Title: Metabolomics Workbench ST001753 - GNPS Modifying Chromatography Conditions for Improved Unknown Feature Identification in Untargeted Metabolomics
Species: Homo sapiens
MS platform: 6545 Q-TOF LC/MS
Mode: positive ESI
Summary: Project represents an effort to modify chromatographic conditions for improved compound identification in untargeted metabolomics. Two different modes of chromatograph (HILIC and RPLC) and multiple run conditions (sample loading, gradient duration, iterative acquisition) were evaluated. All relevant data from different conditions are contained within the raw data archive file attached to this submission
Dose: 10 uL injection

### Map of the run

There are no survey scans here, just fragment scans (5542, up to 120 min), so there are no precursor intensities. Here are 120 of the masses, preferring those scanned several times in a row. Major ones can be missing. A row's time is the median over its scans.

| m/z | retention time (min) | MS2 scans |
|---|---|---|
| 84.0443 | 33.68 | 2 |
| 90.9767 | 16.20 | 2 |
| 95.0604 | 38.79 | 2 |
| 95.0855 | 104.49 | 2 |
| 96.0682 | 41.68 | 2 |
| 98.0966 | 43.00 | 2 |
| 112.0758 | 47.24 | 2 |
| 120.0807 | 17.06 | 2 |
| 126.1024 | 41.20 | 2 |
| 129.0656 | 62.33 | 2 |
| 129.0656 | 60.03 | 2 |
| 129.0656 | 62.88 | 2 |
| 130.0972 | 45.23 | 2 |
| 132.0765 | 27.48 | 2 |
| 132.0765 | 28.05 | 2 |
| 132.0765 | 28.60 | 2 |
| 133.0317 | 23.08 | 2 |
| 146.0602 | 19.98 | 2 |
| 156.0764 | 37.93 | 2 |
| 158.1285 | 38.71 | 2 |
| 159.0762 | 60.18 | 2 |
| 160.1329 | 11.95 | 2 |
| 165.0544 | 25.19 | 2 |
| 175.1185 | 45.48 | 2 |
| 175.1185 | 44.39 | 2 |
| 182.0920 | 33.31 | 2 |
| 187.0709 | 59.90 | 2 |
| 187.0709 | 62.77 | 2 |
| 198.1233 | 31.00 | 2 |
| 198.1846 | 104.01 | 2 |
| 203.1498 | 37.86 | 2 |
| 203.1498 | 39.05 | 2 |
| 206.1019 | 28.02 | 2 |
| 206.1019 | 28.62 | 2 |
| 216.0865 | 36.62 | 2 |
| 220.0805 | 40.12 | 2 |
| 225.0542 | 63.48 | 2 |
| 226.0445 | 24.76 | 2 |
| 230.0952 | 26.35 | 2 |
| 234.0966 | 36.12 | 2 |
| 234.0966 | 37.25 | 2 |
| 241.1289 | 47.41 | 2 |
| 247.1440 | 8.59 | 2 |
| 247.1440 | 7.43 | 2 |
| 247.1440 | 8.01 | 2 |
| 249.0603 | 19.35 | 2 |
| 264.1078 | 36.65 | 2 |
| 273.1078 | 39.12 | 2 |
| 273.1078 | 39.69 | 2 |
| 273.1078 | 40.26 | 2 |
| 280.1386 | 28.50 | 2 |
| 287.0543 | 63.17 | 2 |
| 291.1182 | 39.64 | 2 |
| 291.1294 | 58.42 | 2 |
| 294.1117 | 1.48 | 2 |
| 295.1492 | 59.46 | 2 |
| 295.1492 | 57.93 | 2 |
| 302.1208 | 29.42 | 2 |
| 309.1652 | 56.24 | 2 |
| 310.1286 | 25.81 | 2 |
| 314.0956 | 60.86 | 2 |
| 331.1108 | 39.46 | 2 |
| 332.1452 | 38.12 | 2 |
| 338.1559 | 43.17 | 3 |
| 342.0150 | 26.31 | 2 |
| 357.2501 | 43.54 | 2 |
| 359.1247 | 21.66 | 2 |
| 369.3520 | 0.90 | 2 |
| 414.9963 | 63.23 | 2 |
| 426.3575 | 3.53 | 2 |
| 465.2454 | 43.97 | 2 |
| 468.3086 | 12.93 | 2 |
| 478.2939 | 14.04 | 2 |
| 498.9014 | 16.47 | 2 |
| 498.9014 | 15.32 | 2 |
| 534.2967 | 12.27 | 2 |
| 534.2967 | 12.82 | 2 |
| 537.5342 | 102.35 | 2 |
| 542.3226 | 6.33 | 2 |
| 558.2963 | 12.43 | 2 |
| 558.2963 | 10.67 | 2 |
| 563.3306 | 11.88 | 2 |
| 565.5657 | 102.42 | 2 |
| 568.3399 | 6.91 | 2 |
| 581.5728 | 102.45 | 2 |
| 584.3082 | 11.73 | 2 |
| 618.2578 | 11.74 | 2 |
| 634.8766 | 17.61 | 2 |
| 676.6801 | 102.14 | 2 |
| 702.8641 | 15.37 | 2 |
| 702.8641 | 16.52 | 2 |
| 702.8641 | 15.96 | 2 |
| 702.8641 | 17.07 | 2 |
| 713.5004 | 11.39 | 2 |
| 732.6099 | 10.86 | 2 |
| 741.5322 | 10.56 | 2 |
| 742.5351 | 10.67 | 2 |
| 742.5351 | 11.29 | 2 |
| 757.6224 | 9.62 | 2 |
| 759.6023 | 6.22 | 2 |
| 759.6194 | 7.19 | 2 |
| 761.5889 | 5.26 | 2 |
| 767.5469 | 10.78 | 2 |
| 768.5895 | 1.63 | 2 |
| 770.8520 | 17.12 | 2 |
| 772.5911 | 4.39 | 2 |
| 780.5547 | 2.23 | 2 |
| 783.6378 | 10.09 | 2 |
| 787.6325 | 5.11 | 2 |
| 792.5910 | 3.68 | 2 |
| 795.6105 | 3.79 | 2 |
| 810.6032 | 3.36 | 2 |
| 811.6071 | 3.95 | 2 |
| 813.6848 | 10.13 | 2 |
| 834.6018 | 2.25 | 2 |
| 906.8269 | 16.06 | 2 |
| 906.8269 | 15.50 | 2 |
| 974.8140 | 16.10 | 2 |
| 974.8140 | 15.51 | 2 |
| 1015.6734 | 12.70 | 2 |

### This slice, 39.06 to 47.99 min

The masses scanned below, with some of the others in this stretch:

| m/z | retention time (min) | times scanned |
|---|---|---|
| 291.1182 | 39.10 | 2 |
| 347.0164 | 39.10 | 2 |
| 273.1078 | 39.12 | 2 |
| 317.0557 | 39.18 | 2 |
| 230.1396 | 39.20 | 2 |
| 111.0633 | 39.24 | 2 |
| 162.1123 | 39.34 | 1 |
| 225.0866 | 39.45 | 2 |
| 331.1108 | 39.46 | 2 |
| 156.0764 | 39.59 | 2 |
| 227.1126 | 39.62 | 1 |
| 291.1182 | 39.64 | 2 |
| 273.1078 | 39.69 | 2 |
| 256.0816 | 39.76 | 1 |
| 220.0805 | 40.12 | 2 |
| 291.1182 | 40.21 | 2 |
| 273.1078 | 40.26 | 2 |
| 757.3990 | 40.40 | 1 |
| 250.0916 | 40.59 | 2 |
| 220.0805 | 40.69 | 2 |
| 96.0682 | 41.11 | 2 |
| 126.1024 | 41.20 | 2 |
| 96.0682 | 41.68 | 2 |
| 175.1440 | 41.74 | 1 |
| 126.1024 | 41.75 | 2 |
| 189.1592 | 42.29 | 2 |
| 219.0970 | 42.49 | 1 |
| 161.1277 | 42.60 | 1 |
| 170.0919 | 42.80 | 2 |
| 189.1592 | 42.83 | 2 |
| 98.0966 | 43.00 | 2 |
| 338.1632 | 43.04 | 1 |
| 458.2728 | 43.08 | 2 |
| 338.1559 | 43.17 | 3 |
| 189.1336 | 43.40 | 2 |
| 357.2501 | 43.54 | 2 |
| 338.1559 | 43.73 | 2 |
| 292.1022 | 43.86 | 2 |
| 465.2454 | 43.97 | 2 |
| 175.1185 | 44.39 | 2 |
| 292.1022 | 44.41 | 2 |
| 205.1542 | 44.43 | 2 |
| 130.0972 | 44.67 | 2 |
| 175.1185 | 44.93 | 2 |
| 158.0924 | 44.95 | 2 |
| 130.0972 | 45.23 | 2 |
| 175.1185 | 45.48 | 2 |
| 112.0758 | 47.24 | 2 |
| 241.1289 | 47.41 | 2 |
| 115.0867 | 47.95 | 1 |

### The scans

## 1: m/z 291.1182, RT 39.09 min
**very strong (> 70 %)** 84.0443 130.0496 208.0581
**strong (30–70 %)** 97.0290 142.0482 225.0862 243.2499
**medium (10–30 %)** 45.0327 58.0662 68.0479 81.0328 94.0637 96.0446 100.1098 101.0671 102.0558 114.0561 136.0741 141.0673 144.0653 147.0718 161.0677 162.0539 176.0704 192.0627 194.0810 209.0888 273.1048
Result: Ion formula C11H19N2O7+; adduct and structure open. (p = 0.99). Likely class: Carboxylic acids and derivatives.
Structure candidates, most likely first:
Chrysopine, NC(=O)CCC1NCC2(OCC(O)C(O)C2O)OC1=O as [M+H]+, p=0.24
NC(=O)CCC(NCC(=O)C(O)C(O)C(O)CO)C(=O)O as [M+H-H2O]+, p=0.21
not listed, p=0.55
Peak formulas, by exact mass:
m/z 45.0327 C2H5O+
m/z 58.0662 C3H8N+
m/z 81.0328 C5H5O+
m/z 84.0443 C4H6NO+
m/z 96.0446 C5H6NO+ (loss of C6H13NO6)
m/z 97.0290 C5H5O2+ (loss of C6H14N2O5)
m/z 102.0558 C4H8NO2+ (loss of C7H11NO5)
m/z 114.0561 C5H8NO2+ (loss of C6H11NO5)
m/z 130.0496 C5H8NO3+ (loss of C6H11NO4)
m/z 144.0653 C6H10NO3+ (loss of C5H9NO4)
m/z 162.0539 C9H8NO2+
m/z 176.0704 C10H10NO2+
m/z 194.0810 C10H12NO3+
m/z 225.0862 C10H13N2O4+

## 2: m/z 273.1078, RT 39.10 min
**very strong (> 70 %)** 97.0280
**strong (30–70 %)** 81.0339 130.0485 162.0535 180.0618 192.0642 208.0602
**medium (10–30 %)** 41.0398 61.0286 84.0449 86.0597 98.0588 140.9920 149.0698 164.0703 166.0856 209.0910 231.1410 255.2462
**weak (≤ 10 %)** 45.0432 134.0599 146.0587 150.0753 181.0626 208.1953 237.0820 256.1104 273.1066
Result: Likely formula C11H16N2O6 ([M+H]+, ion C11H17N2O6+). (p = 0.76).
Structure candidates for C11H16N2O6 [M+H]+, most likely first:
CC#CC(O)C(NC(=O)CCC(N)C(=O)O)C(=O)O, p=0.13
not listed, p=0.87
Peak formulas, by exact mass:
m/z 41.0398 C3H5+
m/z 61.0286 C2H5O2+
m/z 81.0339 C5H5O+ (loss of C6H12N2O5)
m/z 84.0449 C4H6NO+ (loss of C7H11NO5)
m/z 86.0597 C4H8NO+ (loss of C7H9NO5)
m/z 97.0280 C5H5O2+ (loss of C6H12N2O4)
m/z 98.0588 C5H8NO+ (loss of C6H9NO5)
m/z 130.0485 C5H8NO3+ (loss of C6H9NO3)
m/z 134.0599 C8H8NO+ (loss of C3H9NO5)
m/z 140.9920 C4HN2O4+ (loss of C7H16O2)
m/z 149.0698 C8H9N2O+ (loss of C3H8O5)
m/z 164.0703 C9H10NO2+ (loss of C2H7NO4)
m/z 166.0856 C9H12NO2+ (loss of C2H5NO4)
m/z 192.0642 C10H10NO3+
m/z 208.0602 C10H10NO4+
m/z 209.0910 C10H13N2O3+ (loss of CH2O2 + H2O)
m/z 273.1066 C11H17N2O6+ (precursor)

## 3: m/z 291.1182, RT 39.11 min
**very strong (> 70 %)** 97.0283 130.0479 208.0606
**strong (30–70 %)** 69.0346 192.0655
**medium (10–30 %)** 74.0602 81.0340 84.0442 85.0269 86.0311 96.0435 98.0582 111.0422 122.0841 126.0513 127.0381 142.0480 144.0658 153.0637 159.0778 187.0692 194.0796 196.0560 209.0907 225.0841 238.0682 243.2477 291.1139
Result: Tentative composition C11H19N2O7+. This scan alone may not settle the call. (p = 0.77).
Peak formulas, by exact mass:
m/z 69.0346 C4H5O+
m/z 74.0602 C3H8NO+
m/z 81.0340 C5H5O+
m/z 84.0442 C4H6NO+
m/z 96.0435 C5H6NO+ (loss of C6H13NO6)
m/z 97.0283 C5H5O2+ (loss of C6H14N2O5)
m/z 127.0381 C6H7O3+ (loss of C5H12N2O4)
m/z 144.0658 C6H10NO3+ (loss of C5H9NO4)
m/z 192.0655 C10H10NO3+
m/z 194.0796 C10H12NO3+
m/z 208.0606 C10H10NO4+
m/z 209.0907 C10H13N2O3+

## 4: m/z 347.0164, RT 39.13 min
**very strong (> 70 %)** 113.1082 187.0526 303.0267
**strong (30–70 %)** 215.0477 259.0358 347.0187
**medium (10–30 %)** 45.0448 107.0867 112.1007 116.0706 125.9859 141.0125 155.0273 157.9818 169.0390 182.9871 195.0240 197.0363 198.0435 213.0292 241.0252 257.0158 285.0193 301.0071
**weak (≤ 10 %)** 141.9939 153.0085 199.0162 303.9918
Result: Losses from the precursor: CO2 to 303.0267. By mass alone: 116.0706 C5H10NO2+, 113.1082 C6H13N2+, 107.0867 C8H11+. No confident formula. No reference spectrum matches.

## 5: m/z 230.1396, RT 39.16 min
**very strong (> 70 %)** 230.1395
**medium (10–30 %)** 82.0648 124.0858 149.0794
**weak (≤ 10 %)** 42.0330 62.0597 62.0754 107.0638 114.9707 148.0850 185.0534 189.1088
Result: Ion formula C12H16N5+; adduct and structure open. (p = 0.92). Likely class: Diazines. This scan alone may not settle the call.
Peak formulas, by exact mass:
m/z 42.0330 C2H4N+ (loss of C10H12N4)
m/z 82.0648 C5H8N+ (loss of C7H8N4)
m/z 124.0858 C6H10N3+ (loss of C6H6N2)
m/z 230.1395 C12H16N5+ (precursor)

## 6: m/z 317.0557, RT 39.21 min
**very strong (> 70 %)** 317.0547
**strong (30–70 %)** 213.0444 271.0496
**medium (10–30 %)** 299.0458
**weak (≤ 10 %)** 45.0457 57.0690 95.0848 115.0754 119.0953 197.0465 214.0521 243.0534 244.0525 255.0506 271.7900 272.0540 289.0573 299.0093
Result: Losses from the precursor: H2O to 299.0458, CH2O2 to 271.0496. By mass alone: 57.0690 C4H9+. Tentative formulas, best first: C10H13N4O6S+ 0.16. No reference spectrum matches.

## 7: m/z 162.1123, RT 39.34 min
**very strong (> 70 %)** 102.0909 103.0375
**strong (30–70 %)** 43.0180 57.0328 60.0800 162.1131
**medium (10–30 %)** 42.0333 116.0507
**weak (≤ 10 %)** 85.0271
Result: Ion formula C7H16NO3+; adduct and structure open. (p = 1.00).
Peak formulas, by exact mass:
m/z 42.0333 C2H4N+ (loss of C5H12O3)
m/z 43.0180 C2H3O+ (loss of C5H13NO2)
m/z 57.0328 C3H5O+ (loss of C4H11NO2)
m/z 60.0800 C3H10N+ (loss of C4H6O3)
m/z 85.0271 C4H5O2+
m/z 102.0909 C5H12NO+ (loss of C2H4O2)
m/z 162.1131 C7H16NO3+ (precursor)

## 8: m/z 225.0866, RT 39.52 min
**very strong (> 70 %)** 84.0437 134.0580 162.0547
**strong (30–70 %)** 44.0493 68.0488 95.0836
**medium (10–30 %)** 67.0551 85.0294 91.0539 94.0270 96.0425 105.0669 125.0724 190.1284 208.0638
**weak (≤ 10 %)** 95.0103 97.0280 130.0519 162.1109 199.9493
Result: Ion formula C10H13N2O4+; adduct and structure open. (p = 0.97). Likely class: Carboxylic acids and derivatives.
Peak formulas, by exact mass:
m/z 44.0493 C2H6N+ (loss of C8H7NO4)
m/z 67.0551 C5H7+ (loss of C5H6N2O4)
m/z 68.0488 C4H6N+ (loss of C6H7NO4)
m/z 84.0437 C4H6NO+ (loss of C6H7NO3)
m/z 85.0294 C4H5O2+ (loss of C6H8N2O2)
m/z 91.0539 C7H7+ (loss of C3H6N2O4)
m/z 97.0280 C5H5O2+ (loss of C5H8N2O2)
m/z 105.0669 C3H9N2O2+ (loss of C7H4O2)
m/z 162.0547 C9H8NO2+ (loss of CH5NO2)

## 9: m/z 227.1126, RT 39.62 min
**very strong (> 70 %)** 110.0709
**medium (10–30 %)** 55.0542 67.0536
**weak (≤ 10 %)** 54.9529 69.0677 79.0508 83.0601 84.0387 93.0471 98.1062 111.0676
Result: Tentative composition C9H15N4O3+. This scan alone may not settle the call. (p = 0.57).
Peak formulas, by exact mass:
m/z 55.0542 C4H7+ (loss of C5H8N4O3)
m/z 67.0536 C5H7+ (loss of C4H8N4O3)
m/z 83.0601 C4H7N2+ (loss of C5H8N2O3)
m/z 110.0709 C5H8N3+ (loss of C4H7NO3)

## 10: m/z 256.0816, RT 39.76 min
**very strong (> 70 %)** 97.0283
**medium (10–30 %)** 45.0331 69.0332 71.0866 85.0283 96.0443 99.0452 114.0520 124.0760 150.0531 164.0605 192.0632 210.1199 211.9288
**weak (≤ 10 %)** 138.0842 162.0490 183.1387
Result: Tentative composition C11H14NO6+. (p = 0.79).
Peak formulas, by exact mass:
m/z 45.0331 C2H5O+
m/z 69.0332 C4H5O+ (loss of C7H9NO5)
m/z 71.0866 C5H11+ (loss of C6H3NO6)
m/z 85.0283 C4H5O2+ (loss of C7H9NO4)
m/z 96.0443 C5H6NO+ (loss of C6H8O5)
m/z 97.0283 C5H5O2+ (loss of C6H9NO4)
m/z 99.0452 C5H7O2+ (loss of C6H7NO4)
m/z 124.0760 C7H10NO+ (loss of C4H4O5)

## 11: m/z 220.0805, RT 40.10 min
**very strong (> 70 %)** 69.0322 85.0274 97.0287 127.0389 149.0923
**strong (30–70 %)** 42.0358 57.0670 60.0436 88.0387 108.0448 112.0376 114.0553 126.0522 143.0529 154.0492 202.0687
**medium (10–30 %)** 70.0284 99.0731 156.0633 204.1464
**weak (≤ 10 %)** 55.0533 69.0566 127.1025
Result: Ion formula C8H14NO6+; adduct and structure open. (p = 0.93).
Structure candidates for C8H13NO6 [M+H]+, most likely first:
CC(=O)NC1C(=O)OC(C(O)CO)C1O, p=0.11
not listed, p=0.89
Peak formulas, by exact mass:
m/z 55.0533 C4H7+ (loss of C4H7NO6)
m/z 60.0436 C2H6NO+ (loss of C6H8O5)
m/z 69.0322 C4H5O+ (loss of C4H9NO5)
m/z 70.0284 C3H4NO+ (loss of C5H10O5)
m/z 85.0274 C4H5O2+ (loss of C4H9NO4)
m/z 88.0387 C3H6NO2+ (loss of C5H8O4)
m/z 97.0287 C5H5O2+ (loss of C3H9NO4)
m/z 108.0448 C6H6NO+
m/z 114.0553 C5H8NO2+ (loss of C3H6O4)
m/z 127.0389 C6H7O3+ (loss of C2H7NO3)
m/z 154.0492 C7H8NO3+

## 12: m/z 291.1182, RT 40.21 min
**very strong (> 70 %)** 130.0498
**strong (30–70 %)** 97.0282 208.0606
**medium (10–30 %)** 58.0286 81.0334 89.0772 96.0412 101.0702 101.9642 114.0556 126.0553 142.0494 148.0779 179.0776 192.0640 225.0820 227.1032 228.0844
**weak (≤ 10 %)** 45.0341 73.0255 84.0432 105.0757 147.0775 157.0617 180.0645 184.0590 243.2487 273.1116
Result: Ion formula C11H19N2O7+; adduct and structure open. (p = 0.99). Likely class: Carboxylic acids and derivatives.
Structure candidates, most likely first:
Chrysopine, NC(=O)CCC1NCC2(OCC(O)C(O)C2O)OC1=O as [M+H]+, p=0.24
NC(=O)CCC(NCC(=O)C(O)C(O)C(O)CO)C(=O)O as [M+H-H2O]+, p=0.21
not listed, p=0.55
Peak formulas, by exact mass:
m/z 45.0341 C2H5O+
m/z 58.0286 C2H4NO+
m/z 81.0334 C5H5O+
m/z 84.0432 C4H6NO+
m/z 97.0282 C5H5O2+ (loss of C6H14N2O5)
m/z 101.0702 C4H9N2O+ (loss of C7H10O6)
m/z 114.0556 C5H8NO2+ (loss of C6H11NO5)
m/z 126.0553 C6H8NO2+ (loss of C5H11NO5)
m/z 130.0498 C5H8NO3+ (loss of C6H11NO4)
m/z 142.0494 C6H8NO3+ (loss of C5H11NO4)
m/z 147.0775 C5H11N2O3+ (loss of C6H8O4)
m/z 157.0617 C6H9N2O3+ (loss of C5H10O4)
m/z 180.0645 C9H10NO3+
m/z 184.0590 C8H10NO4+ (loss of C3H9NO3)
m/z 192.0640 C10H10NO3+
m/z 208.0606 C10H10NO4+
m/z 227.1032 C10H15N2O4+ (loss of CH2O2 + H2O)

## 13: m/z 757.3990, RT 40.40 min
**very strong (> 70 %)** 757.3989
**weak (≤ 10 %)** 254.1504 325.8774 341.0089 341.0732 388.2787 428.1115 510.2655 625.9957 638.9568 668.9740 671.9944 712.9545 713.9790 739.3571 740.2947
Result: Tentative composition C35H53N10O9+. This scan alone may not settle the call.

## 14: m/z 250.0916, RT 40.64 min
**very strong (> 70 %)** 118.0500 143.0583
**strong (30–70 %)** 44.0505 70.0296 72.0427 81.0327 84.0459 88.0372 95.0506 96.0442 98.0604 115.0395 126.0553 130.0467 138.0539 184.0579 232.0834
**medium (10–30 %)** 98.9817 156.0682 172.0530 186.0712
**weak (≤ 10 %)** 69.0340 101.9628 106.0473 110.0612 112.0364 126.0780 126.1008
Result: Tentative composition C9H16NO7+. (p = 0.83).
Peak formulas, by exact mass:
m/z 44.0505 C2H6N+
m/z 69.0340 C4H5O+ (loss of C5H11NO6)
m/z 70.0296 C3H4NO+ (loss of C6H12O6)
m/z 81.0327 C5H5O+ (loss of C4H11NO6)
m/z 96.0442 C5H6NO+ (loss of C4H10O6)
m/z 98.0604 C5H8NO+ (loss of C4H8O6)
m/z 115.0395 C5H7O3+ (loss of C4H9NO4)
m/z 118.0500 C4H8NO3+ (loss of C5H8O4)
m/z 126.0553 C6H8NO2+ (loss of C3H8O5)
m/z 138.0539 C7H8NO2+

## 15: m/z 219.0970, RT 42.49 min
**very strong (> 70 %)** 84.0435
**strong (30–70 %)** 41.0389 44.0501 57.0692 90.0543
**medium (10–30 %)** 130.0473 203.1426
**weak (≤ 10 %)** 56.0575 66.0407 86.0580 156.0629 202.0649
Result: [M+H]+ of C8H14N2O5. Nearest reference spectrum Gamma-Glutamylalanine, CC(NC(=O)CCC(N)C(=O)O)C(=O)O; the fit is partial, so an isomer is as likely. Class: Organic acids and derivatives > Carboxylic acids and derivatives.
Peak formulas, by exact mass:
m/z 41.0389 C3H5+ (loss of C5H10N2O5)
m/z 44.0501 C2H6N+ (loss of C6H9NO5)
m/z 84.0435 C4H6NO+ (loss of C4H9NO4)
m/z 90.0543 C3H8NO2+ (loss of C5H7NO3)

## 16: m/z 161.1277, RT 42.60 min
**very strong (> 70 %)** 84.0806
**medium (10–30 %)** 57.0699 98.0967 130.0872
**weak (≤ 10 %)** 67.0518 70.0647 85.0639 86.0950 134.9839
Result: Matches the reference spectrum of N-Methyllysine. Formula C7H16N2O2, ion [M+H]+, structure CNCCCCC(N)C(=O)O. Compound class: Organic acids and derivatives > Carboxylic acids and derivatives.
Peak formulas, by exact mass:
m/z 70.0647 C4H8N+ (loss of C3H9NO2)
m/z 84.0806 C5H10N+ (loss of C2H7NO2)
m/z 85.0639 C5H9O+ (loss of C2H8N2O)
m/z 98.0967 C6H12N+ (loss of CH5NO2)
m/z 130.0872 C6H12NO2+ (loss of CH5N)

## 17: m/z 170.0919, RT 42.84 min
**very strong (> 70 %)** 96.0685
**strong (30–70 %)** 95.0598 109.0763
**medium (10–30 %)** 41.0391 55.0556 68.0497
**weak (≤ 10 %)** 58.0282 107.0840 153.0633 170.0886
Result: Likely formula C7H11N3O2 ([M+H]+, ion C7H12N3O2+). (p = 0.93).
Structure candidates for C7H11N3O2 [M+H]+, most likely first:
1-Methyl-L-histidine, Cn1cnc(CC(N)C(=O)O)c1, p=0.14
Ipronidazole, CC(C)c1ncc([N+](=O)[O-])n1C, p=0.14
3-methylhistidine, Cn1cncc1CC(N)C(=O)O, p=0.04
not listed, p=0.68
Peak formulas, by exact mass:
m/z 41.0391 C3H5+ (loss of C4H7N3O2)
m/z 58.0282 C2H4NO+ (loss of C5H8N2O)
m/z 68.0497 C4H6N+ (loss of C3H6N2O2)
m/z 95.0598 C5H7N2+ (loss of C2H5NO2)
m/z 109.0763 C6H9N2+ (loss of CH3NO2)

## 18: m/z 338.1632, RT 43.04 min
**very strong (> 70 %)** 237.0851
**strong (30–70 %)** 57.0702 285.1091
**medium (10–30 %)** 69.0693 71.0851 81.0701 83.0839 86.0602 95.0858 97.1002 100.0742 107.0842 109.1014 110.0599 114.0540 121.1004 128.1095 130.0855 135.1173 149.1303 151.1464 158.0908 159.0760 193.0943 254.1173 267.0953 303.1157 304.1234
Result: By mass alone: 135.1173 C10H15+, 109.1014 C8H13+, 97.1002 C7H13+, 95.0858 C7H11+, 86.0602 C4H8NO+, 81.0701 C6H9+, 71.0851 C5H11+, 69.0693 C5H9+, 57.0702 C4H9+. No confident formula. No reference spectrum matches.

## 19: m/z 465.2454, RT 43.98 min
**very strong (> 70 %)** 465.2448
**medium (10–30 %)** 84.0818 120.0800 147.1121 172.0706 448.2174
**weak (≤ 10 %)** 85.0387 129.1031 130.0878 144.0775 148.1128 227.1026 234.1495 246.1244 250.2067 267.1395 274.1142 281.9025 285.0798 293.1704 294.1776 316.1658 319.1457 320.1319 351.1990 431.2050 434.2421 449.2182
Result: Likely formula C21H32N6O6 ([M+H]+, ion C21H33N6O6+). (p = 0.93). Likely class: Polypeptides.
Structure candidates for C21H32N6O6 [M+H]+, most likely first:
NCCCCC(NC(=O)C(Cc1ccccc1)NC(=O)CNC(=O)C(N)CC(N)=O)C(=O)O (in silico), p=0.21
not listed, p=0.79
Peak formulas, by exact mass:
m/z 84.0818 C5H10N+
m/z 85.0387 C3H5N2O+
m/z 120.0800 C8H10N+
m/z 129.1031 C6H13N2O+
m/z 144.0775 C5H10N3O2+
m/z 147.1121 C6H15N2O2+
m/z 172.0706 C6H10N3O3+
m/z 234.1495 C14H20NO2+
m/z 246.1244 C13H16N3O2+
m/z 274.1142 C9H16N5O5+ (loss of C12H17NO)
m/z 294.1776 C10H24N5O5+ (loss of C11H9NO)
m/z 316.1658 C17H22N3O3+ (loss of C4H11N3O3)
m/z 351.1990 C12H27N6O6+ (loss of C9H6)
m/z 431.2050 C20H27N6O5+
m/z 448.2174 C21H30N5O6+ (loss of NH3)
m/z 465.2448 C21H33N6O6+ (precursor)

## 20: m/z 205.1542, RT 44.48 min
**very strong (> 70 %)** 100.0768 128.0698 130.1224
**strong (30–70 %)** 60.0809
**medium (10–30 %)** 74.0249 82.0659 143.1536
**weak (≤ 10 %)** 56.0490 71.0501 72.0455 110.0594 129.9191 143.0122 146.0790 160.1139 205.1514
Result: Ion formula C9H21N2O3+; adduct and structure open. (p = 0.99). Likely class: Carboxylic acids and derivatives.
Structure candidates for C9H20N2O3 [M+H]+, most likely first:
3-Hydroxy-N6,N6,N6-trimethyl-lysine, C[N+](C)(C)CCCC(O)C(N)C(=O)[O-], p=0.38
not listed, p=0.62
Peak formulas, by exact mass:
m/z 60.0809 C3H10N+ (loss of C6H11NO3)
m/z 71.0501 C4H7O+ (loss of C5H14N2O2)
m/z 72.0455 C3H6NO+ (loss of C6H15NO2)
m/z 74.0249 C2H4NO2+ (loss of C7H17NO)
m/z 82.0659 C5H8N+
m/z 100.0768 C5H10NO+ (loss of C4H11NO2)
m/z 110.0594 C6H8NO+
m/z 128.0698 C6H10NO2+
m/z 130.1224 C7H16NO+ (loss of C2H5NO2)
m/z 143.1536 C8H19N2+ (loss of CH2O3)

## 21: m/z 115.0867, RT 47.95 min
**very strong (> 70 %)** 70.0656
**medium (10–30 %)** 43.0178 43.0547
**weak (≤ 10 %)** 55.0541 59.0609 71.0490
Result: Likely formula C5H10N2O ([M+H]+, ion C5H11N2O+). (p = 0.93). Likely class: Carboxylic acids and derivatives.
Structure candidates, most likely first:
3-aminopiperidin-2-one, NC1CCCNC1=O as [M+H]+, p=0.36
Ornithine, NCCCC(N)C(=O)O as [M+H-H2O]+, p=0.16
not listed, p=0.48
Peak formulas, by exact mass:
m/z 43.0178 C2H3O+ (loss of C3H8N2)
m/z 43.0547 C3H7+ (loss of C2H4N2O)
m/z 55.0541 C4H7+ (loss of CH4N2O)
m/z 70.0656 C4H8N+ (loss of CH3NO)
m/z 71.0490 C4H7O+ (loss of CH4N2)

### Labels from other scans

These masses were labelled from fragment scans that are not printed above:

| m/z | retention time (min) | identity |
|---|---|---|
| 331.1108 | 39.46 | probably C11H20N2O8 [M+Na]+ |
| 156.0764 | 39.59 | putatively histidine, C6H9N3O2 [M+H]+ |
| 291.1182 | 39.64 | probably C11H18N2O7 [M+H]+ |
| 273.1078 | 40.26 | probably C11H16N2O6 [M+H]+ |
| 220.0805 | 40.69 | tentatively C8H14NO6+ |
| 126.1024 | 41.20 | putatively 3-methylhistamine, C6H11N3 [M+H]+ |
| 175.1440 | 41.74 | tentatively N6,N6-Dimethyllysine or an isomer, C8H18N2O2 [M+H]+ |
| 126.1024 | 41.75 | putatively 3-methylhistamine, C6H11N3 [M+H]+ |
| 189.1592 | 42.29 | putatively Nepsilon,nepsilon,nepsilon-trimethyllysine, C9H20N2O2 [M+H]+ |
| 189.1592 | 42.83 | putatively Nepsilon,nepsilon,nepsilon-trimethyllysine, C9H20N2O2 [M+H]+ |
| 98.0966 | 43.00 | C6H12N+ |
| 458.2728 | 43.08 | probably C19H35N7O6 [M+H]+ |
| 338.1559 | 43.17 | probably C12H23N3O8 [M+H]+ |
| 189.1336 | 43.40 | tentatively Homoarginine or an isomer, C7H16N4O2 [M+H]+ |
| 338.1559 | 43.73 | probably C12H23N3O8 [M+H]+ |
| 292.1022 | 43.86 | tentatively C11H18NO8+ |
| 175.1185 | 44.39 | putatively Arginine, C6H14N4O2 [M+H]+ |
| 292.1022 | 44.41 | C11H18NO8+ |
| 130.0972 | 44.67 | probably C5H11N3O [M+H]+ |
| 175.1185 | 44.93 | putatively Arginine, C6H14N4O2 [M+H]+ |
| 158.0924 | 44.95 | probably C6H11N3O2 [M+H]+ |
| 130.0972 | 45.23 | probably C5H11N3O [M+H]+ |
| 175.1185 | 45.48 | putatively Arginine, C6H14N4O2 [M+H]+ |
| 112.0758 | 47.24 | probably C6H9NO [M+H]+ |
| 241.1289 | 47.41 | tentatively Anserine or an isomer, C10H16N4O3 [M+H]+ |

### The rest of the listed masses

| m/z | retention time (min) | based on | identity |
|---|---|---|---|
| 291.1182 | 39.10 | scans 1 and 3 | C11H19N2O7+ |
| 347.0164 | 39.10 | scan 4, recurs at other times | not assigned (perhaps background, or a peak's tail) |
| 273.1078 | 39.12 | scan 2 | probably C11H16N2O6 [M+H]+ |
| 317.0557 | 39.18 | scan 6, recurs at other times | not assigned (perhaps background, or a peak's tail) |
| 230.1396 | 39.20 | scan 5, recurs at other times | probably C12H16N5+ (perhaps background, or a peak's tail) |
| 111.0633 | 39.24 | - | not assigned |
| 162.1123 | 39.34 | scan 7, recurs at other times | C7H16NO3+ (perhaps background, or a peak's tail) |
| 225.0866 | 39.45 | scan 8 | C10H13N2O4+ |
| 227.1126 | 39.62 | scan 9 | tentatively C9H15N4O3+ |
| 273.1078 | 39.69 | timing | probably [M+H-H2O]+ of the molecule that gives 291.1182 (C11H18N2O7) |
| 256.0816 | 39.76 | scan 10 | tentatively C11H14NO6+ |
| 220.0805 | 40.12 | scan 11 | C8H14NO6+ |
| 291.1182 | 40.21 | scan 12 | C11H19N2O7+ |
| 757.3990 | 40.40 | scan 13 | tentatively C35H53N10O9+ |
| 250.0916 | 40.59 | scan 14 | tentatively C9H16NO7+ |
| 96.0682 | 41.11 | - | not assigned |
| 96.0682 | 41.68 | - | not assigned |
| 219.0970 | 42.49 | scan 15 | tentatively Gamma-Glutamylalanine or an isomer, C8H14N2O5 [M+H]+ |
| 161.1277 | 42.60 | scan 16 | putatively N-Methyllysine, C7H16N2O2 [M+H]+ |
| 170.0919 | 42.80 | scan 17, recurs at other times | probably C7H11N3O2 [M+H]+ (perhaps background, or a peak's tail) |
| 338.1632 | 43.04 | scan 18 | not assigned |
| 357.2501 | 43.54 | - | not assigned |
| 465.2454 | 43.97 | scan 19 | probably C21H32N6O6 [M+H]+ |
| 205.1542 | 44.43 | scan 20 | C9H21N2O3+ |
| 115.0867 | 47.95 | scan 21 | probably C5H10N2O [M+H]+ |

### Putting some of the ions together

- At 39.64 min, 2 masses probably come from one molecule, C11H18N2O7: 291.1182 [M+H]+ and 273.1078 [M+H-H2O]+.